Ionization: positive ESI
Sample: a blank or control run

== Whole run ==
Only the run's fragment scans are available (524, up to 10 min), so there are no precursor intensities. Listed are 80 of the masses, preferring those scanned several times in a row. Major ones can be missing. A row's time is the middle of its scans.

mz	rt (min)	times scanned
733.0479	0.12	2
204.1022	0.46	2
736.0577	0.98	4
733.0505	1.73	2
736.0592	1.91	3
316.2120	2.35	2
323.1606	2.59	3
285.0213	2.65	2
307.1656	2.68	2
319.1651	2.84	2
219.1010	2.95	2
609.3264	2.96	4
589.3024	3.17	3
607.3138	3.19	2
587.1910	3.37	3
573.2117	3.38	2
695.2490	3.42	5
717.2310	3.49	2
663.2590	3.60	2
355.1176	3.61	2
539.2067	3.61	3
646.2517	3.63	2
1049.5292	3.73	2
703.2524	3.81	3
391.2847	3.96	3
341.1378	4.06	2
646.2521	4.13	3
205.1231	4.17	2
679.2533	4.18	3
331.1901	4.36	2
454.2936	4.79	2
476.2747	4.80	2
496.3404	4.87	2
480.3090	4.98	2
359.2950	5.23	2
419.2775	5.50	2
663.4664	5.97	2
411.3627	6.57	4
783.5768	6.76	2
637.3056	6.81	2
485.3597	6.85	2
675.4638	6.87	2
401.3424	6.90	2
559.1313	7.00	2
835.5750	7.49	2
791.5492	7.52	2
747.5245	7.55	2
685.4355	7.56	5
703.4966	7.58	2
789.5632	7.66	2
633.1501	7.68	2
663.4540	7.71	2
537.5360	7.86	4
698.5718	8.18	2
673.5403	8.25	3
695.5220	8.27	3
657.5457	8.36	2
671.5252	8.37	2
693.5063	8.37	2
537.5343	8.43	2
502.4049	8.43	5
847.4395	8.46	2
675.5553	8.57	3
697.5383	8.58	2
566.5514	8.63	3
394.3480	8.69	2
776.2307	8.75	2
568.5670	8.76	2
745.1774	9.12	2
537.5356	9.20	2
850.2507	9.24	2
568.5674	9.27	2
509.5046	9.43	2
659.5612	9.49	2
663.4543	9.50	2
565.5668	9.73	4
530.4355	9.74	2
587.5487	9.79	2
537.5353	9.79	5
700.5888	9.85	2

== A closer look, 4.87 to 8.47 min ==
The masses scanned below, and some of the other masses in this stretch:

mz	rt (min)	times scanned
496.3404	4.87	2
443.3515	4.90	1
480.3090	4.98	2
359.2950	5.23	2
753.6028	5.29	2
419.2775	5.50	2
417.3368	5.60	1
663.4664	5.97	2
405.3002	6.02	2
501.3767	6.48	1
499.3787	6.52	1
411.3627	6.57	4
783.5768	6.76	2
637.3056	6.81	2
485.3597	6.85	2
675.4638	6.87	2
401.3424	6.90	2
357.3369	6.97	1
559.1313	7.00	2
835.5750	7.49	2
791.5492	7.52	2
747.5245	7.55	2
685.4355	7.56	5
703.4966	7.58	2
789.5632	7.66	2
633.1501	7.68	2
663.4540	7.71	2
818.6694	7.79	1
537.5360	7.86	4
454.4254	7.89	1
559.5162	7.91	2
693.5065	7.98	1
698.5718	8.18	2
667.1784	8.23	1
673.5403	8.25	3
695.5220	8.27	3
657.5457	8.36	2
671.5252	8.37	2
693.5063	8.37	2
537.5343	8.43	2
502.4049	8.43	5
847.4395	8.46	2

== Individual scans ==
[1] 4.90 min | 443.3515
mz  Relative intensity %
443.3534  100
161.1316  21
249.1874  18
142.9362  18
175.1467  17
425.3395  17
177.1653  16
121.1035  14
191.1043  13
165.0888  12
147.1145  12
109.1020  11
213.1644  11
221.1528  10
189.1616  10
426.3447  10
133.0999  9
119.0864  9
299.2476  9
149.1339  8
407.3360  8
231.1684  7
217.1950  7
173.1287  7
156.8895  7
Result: The ion is C29H47O3+.

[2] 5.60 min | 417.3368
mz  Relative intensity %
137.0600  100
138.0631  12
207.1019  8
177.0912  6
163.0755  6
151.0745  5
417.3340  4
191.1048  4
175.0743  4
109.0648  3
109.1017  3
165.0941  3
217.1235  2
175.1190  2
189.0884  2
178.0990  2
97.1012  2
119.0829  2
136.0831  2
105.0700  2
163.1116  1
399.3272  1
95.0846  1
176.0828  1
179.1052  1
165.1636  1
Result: The ion is C27H45O3+.
Annotated peaks:
  417.3340 precursor
  207.1019 C12H15O3+
  177.0912 C11H13O2+
  163.0755 C10H11O2+
  137.0600 C8H9O2+

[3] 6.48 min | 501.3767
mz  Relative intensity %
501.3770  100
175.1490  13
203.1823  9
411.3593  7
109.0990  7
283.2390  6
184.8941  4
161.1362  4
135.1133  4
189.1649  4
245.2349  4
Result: Tentative composition C32H53O2S+.

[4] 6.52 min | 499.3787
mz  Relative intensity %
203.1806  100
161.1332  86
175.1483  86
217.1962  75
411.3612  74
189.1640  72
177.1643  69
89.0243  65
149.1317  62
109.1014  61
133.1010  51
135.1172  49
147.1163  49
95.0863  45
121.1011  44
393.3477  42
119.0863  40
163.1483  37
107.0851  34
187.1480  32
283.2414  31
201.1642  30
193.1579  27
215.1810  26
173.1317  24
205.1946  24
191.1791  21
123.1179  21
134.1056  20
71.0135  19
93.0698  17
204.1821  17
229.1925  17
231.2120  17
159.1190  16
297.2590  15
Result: The ion is C32H51O4+.
Annotated peaks:
  297.2590 C22H33+
  231.2120 C17H27+
  217.1962 C16H25+
  205.1946 C15H25+
  203.1806 C15H23+
  201.1642 C15H21+
  191.1791 C14H23+
  189.1640 C14H21+
  187.1480 C14H19+
  177.1643 C13H21+
  175.1483 C13H19+
  163.1483 C12H19+
  161.1332 C12H17+
  147.1163 C11H15+
  135.1172 C10H15+
  133.1010 C10H13+
  123.1179 C9H15+
  121.1011 C9H13+
  119.0863 C9H11+
  109.1014 C8H13+
  107.0851 C8H11+
  95.0863 C7H11+
  93.0698 C7H9+
  89.0243 C3H5O3+
  71.0135 C3H3O2+

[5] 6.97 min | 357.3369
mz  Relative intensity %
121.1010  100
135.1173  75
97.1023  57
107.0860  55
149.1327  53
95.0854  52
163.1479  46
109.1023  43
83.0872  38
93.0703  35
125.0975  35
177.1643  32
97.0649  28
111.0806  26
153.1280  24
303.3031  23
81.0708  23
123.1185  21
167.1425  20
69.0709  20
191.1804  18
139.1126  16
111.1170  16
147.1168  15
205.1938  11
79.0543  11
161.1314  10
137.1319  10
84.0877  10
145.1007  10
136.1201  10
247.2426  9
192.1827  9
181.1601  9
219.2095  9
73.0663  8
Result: Ion C22H45O3+, likely [M+H]+ of C22H44O3; structure open. Likely class: Fatty Acyls.
Structure candidates for C22H44O3 [M+H]+, most likely first:
  22-hydroxydocosanoate, O=C(O)CCCCCCCCCCCCCCCCCCCCCO, p=0.35
  9-hydroxydocosanoic acid, CCCCCCCCCCCCCC(O)CCCCCCCC(=O)O, p=0.07
  something else, p=0.58
Annotated peaks:
  191.1804 C14H23+
  177.1643 C13H21+
  167.1425 C11H19O+
  163.1479 C12H19+
  153.1280 C10H17O+
  149.1327 C11H17+
  147.1168 C11H15+
  139.1126 C9H15O+
  137.1319 C10H17+
  135.1173 C10H15+
  121.1010 C9H13+
  111.1170 C8H15+
  111.0806 C7H11O+
  109.1023 C8H13+
  107.0860 C8H11+
  97.1023 C7H13+
  97.0649 C6H9O+
  95.0854 C7H11+
  93.0703 C7H9+
  81.0708 C6H9+
  79.0543 C6H7+
  69.0709 C5H9+

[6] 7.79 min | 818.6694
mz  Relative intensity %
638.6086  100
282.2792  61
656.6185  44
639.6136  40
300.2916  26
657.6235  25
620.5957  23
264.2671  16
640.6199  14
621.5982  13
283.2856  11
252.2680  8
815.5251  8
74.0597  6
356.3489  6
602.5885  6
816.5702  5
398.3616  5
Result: Ion C46H92NO10+, likely [M+H]+ of C46H91NO10; structure open. Likely class: Sphingolipids.
Annotated peaks:
  656.6185 C40H82NO5+
  638.6086 C40H80NO4+
  621.5982 C44H77O+
  282.2792 C18H36NO+
  74.0597 C3H8NO+

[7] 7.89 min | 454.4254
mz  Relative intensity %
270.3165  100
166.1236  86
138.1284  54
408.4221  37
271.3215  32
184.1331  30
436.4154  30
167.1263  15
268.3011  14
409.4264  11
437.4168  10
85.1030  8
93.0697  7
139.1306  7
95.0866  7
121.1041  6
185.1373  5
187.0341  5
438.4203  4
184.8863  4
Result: Tentatively 10-(octadecylamino)-10-oxodecanoic acid, CCCCCCCCCCCCCCCCCCNC(=O)CCCCCCCCC(=O)O or a related isomer (C28H55NO3, [M+H]+). Likely class: Fatty Acyls.
Annotated peaks:
  436.4154 C28H54NO2+
  408.4221 C27H54NO+
  270.3165 C18H40N+
  268.3011 C18H38N+
  184.1331 C10H18NO2+
  166.1236 C10H16NO+
  138.1284 C9H16N+
  95.0866 C7H11+
  93.0697 C7H9+

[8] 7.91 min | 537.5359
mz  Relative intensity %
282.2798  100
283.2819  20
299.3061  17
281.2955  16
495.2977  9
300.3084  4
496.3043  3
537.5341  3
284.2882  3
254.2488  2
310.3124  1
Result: Tentatively N-[2-(hexadecanoylamino)ethyl]hexadecanamide, CCCCCCCCCCCCCCCC(=O)NCCNC(=O)CCCCCCCCCCCCCCC or a related isomer (C34H68N2O2, [M+H]+). Likely class: Fatty Acyls.
Annotated peaks:
  537.5341 precursor
  299.3061 C18H39N2O+
  282.2798 C18H36NO+
  281.2955 C18H37N2+

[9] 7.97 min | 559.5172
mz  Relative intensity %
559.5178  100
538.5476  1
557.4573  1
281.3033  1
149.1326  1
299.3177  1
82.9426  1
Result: Appears at about the same time as scan 8, and the two masses fit one molecule, C34H68N2O2, as [M+H]+ there and [M+Na]+ here. The ion is then C34H68N2NaO2+.

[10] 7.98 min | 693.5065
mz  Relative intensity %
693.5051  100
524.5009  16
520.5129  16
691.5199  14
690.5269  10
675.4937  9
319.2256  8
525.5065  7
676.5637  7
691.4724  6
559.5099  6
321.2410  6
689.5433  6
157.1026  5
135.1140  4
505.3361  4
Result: The ion is C42H70NaO6+. Another ion of the same compound would help confirm this.

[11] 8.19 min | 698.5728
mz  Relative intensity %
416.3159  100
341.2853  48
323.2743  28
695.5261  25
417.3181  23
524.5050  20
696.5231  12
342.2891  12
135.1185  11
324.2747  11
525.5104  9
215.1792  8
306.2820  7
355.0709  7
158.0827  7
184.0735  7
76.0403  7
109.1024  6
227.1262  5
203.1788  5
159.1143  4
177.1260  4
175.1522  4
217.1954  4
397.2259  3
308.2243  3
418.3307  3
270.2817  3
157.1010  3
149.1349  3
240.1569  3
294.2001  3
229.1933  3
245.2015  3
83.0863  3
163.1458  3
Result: Tentative composition C44H76NO5+. A better scan would help confirm this.
Annotated peaks:
  524.5050 C33H66NO3+
  416.3159 C26H42NO3+
  341.2853 C24H37O+
  323.2743 C24H35+
  215.1792 C16H23+

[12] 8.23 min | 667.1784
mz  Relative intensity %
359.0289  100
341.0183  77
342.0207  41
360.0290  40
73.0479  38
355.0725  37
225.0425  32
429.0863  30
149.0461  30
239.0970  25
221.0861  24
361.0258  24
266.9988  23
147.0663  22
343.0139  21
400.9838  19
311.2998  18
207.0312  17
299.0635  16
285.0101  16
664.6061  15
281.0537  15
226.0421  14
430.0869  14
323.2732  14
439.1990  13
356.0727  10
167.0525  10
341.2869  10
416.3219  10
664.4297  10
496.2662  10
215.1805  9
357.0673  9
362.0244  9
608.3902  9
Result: By mass alone: 149.0461 C6H5N4O+.

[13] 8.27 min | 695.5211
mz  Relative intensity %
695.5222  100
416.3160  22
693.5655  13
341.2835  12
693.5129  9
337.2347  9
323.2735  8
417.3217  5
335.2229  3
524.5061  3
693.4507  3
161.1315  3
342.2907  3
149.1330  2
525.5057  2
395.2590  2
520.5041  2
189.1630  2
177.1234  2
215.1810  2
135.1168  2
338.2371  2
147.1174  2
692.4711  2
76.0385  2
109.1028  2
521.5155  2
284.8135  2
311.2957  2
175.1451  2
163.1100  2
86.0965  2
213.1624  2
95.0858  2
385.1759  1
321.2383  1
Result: Tentative composition C42H72NaO6+. A better scan would help confirm this.

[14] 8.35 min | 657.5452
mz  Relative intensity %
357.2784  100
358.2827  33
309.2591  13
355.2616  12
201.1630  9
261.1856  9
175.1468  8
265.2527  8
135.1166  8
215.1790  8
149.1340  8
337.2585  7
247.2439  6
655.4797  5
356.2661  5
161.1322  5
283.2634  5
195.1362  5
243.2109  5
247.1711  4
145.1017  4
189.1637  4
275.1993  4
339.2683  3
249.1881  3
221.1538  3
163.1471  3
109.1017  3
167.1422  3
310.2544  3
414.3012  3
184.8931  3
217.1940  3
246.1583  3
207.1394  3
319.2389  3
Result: Tentatively CCCCCCCCC=CCCCCCCCC(=O)OC1CCC2(C)C(CCC3C2CC(O)C2(C)C(C(C)CCC(=O)O)CCC32)C1 or a related isomer (C42H72O5, [M+H]+). A better scan would help confirm this.
Structure candidates for C42H72O5 [M+H]+, most likely first:
  CCCCCCCCC=CCCCCCCCC(=O)OC1CCC2(C)C(CCC3C2CC(O)C2(C)C(C(C)CCC(=O)O)CCC32)C1, p=0.20
  CCCCCCCCC=CCCCCCCCC(=O)OC1CC2CC(O)CCC2(C)C2CCC3(C)C(C(C)CCC(=O)O)CCC3C12, p=0.08
  CCCCCCCCC=CCCCCCCCC(=O)OC1CCC2(C)C(C1)CC(O)C1C2CCC2(C)C(C(C)CCC(=O)O)CCC12 (in silico), p=0.06
  something else, p=0.66
Annotated peaks:
  357.2784 C24H37O2+
  309.2591 C23H33+
  283.2634 C18H35O2+
  265.2527 C18H33O+
  261.1856 C17H25O2+
  243.2109 C18H27+
  215.1790 C16H23+
  161.1322 C12H17+
  135.1166 C10H15+

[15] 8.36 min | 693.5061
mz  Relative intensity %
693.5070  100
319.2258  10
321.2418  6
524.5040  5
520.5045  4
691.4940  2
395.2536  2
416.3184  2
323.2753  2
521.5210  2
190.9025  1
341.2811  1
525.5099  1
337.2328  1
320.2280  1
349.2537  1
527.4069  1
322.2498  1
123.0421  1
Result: The ion is C42H70NaO6+. Another ion of the same compound would help confirm this.

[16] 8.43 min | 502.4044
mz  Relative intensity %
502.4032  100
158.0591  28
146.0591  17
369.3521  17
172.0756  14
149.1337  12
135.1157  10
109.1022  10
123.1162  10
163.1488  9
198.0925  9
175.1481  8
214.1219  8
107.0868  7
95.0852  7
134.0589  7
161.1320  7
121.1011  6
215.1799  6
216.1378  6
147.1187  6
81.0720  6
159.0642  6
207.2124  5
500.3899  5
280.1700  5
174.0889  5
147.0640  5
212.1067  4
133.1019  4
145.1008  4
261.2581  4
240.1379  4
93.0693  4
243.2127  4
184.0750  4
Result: By mass alone: 163.1488 C12H19+, 133.1019 C10H13+, 121.1011 C9H13+, 95.0852 C7H11+.

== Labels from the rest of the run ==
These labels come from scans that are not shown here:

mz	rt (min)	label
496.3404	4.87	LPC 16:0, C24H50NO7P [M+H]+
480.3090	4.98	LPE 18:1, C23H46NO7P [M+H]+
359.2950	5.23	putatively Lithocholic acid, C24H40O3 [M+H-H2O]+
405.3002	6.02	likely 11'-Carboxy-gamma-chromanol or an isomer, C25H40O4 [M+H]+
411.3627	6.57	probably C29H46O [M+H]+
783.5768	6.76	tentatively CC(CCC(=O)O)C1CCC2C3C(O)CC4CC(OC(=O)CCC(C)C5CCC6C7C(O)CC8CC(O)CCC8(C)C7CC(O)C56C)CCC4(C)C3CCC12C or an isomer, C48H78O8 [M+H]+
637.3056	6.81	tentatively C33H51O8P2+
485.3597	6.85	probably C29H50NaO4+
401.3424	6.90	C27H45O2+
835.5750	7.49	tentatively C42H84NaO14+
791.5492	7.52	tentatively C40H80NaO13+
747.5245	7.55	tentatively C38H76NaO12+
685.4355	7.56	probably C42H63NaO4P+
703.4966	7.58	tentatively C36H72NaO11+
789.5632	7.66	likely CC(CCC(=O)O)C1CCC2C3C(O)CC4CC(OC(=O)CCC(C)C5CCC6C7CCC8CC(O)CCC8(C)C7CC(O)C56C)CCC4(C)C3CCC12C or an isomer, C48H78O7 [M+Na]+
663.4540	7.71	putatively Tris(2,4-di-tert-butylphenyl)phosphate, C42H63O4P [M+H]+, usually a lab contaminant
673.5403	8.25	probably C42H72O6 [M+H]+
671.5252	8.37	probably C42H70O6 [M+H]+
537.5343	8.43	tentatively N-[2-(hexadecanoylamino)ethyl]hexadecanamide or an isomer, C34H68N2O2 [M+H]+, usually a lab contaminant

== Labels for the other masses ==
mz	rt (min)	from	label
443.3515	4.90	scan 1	probably C29H47O3+
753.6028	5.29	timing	probably [2M+H]+ of the molecule that gives 359.2950 (putatively Lithocholic acid)
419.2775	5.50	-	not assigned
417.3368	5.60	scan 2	C27H45O3+
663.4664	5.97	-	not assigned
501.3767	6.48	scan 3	tentatively C32H53O2S+
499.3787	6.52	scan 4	C32H51O4+
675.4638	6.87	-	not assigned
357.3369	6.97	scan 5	probably C22H44O3 [M+H]+
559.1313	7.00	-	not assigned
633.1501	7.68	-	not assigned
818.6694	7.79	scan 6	probably C46H91NO10 [M+H]+
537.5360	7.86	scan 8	tentatively N-[2-(hexadecanoylamino)ethyl]hexadecanamide or an isomer, C34H68N2O2 [M+H]+, usually a lab contaminant
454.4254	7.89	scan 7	tentatively 10-(octadecylamino)-10-oxodecanoic acid or an isomer, C28H55NO3 [M+H]+, usually a lab contaminant
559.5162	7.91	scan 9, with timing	probably [M+Na]+ of the molecule that gives 537.5360 (tentatively N-[2-(hexadecanoylamino)ethyl]hexadecanamide or an isomer), usually a lab contaminant
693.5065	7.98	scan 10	probably C42H70NaO6+
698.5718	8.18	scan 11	tentatively C44H76NO5+
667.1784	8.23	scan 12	not assigned
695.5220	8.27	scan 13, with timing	probably [M+Na]+ of the molecule that gives 673.5403 (C42H72O6)
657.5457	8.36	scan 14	tentatively CCCCCCCCC=CCCCCCCCC(=O)OC1CCC2(C)C(CCC3C2CC(O)C2(C)C(C(C)CCC(=O)O)CCC32)C1 or an isomer, C42H72O5 [M+H]+
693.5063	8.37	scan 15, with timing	probably [M+Na]+ of the molecule that gives 671.5252 (C42H70O6)
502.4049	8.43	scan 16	not assigned
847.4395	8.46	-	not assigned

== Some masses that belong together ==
- At 5.23 min, 2 masses probably come from one molecule, putatively Lithocholic acid (C24H40O3): 359.2950 [M+H-H2O]+ and 753.6028 [2M+H]+.
- At 7.86 min, 2 masses probably come from one molecule, tentatively N-[2-(hexadecanoylamino)ethyl]hexadecanamide or an isomer (C34H68N2O2), usually a lab contaminant: 537.5360 [M+H]+ and 559.5162 [M+Na]+.
- At 8.25 min, 2 masses probably come from one molecule, C42H72O6: 673.5403 [M+H]+ and 695.5220 [M+Na]+.
- At 8.37 min, 2 masses probably come from one molecule, C42H70O6: 671.5252 [M+H]+ and 693.5063 [M+Na]+.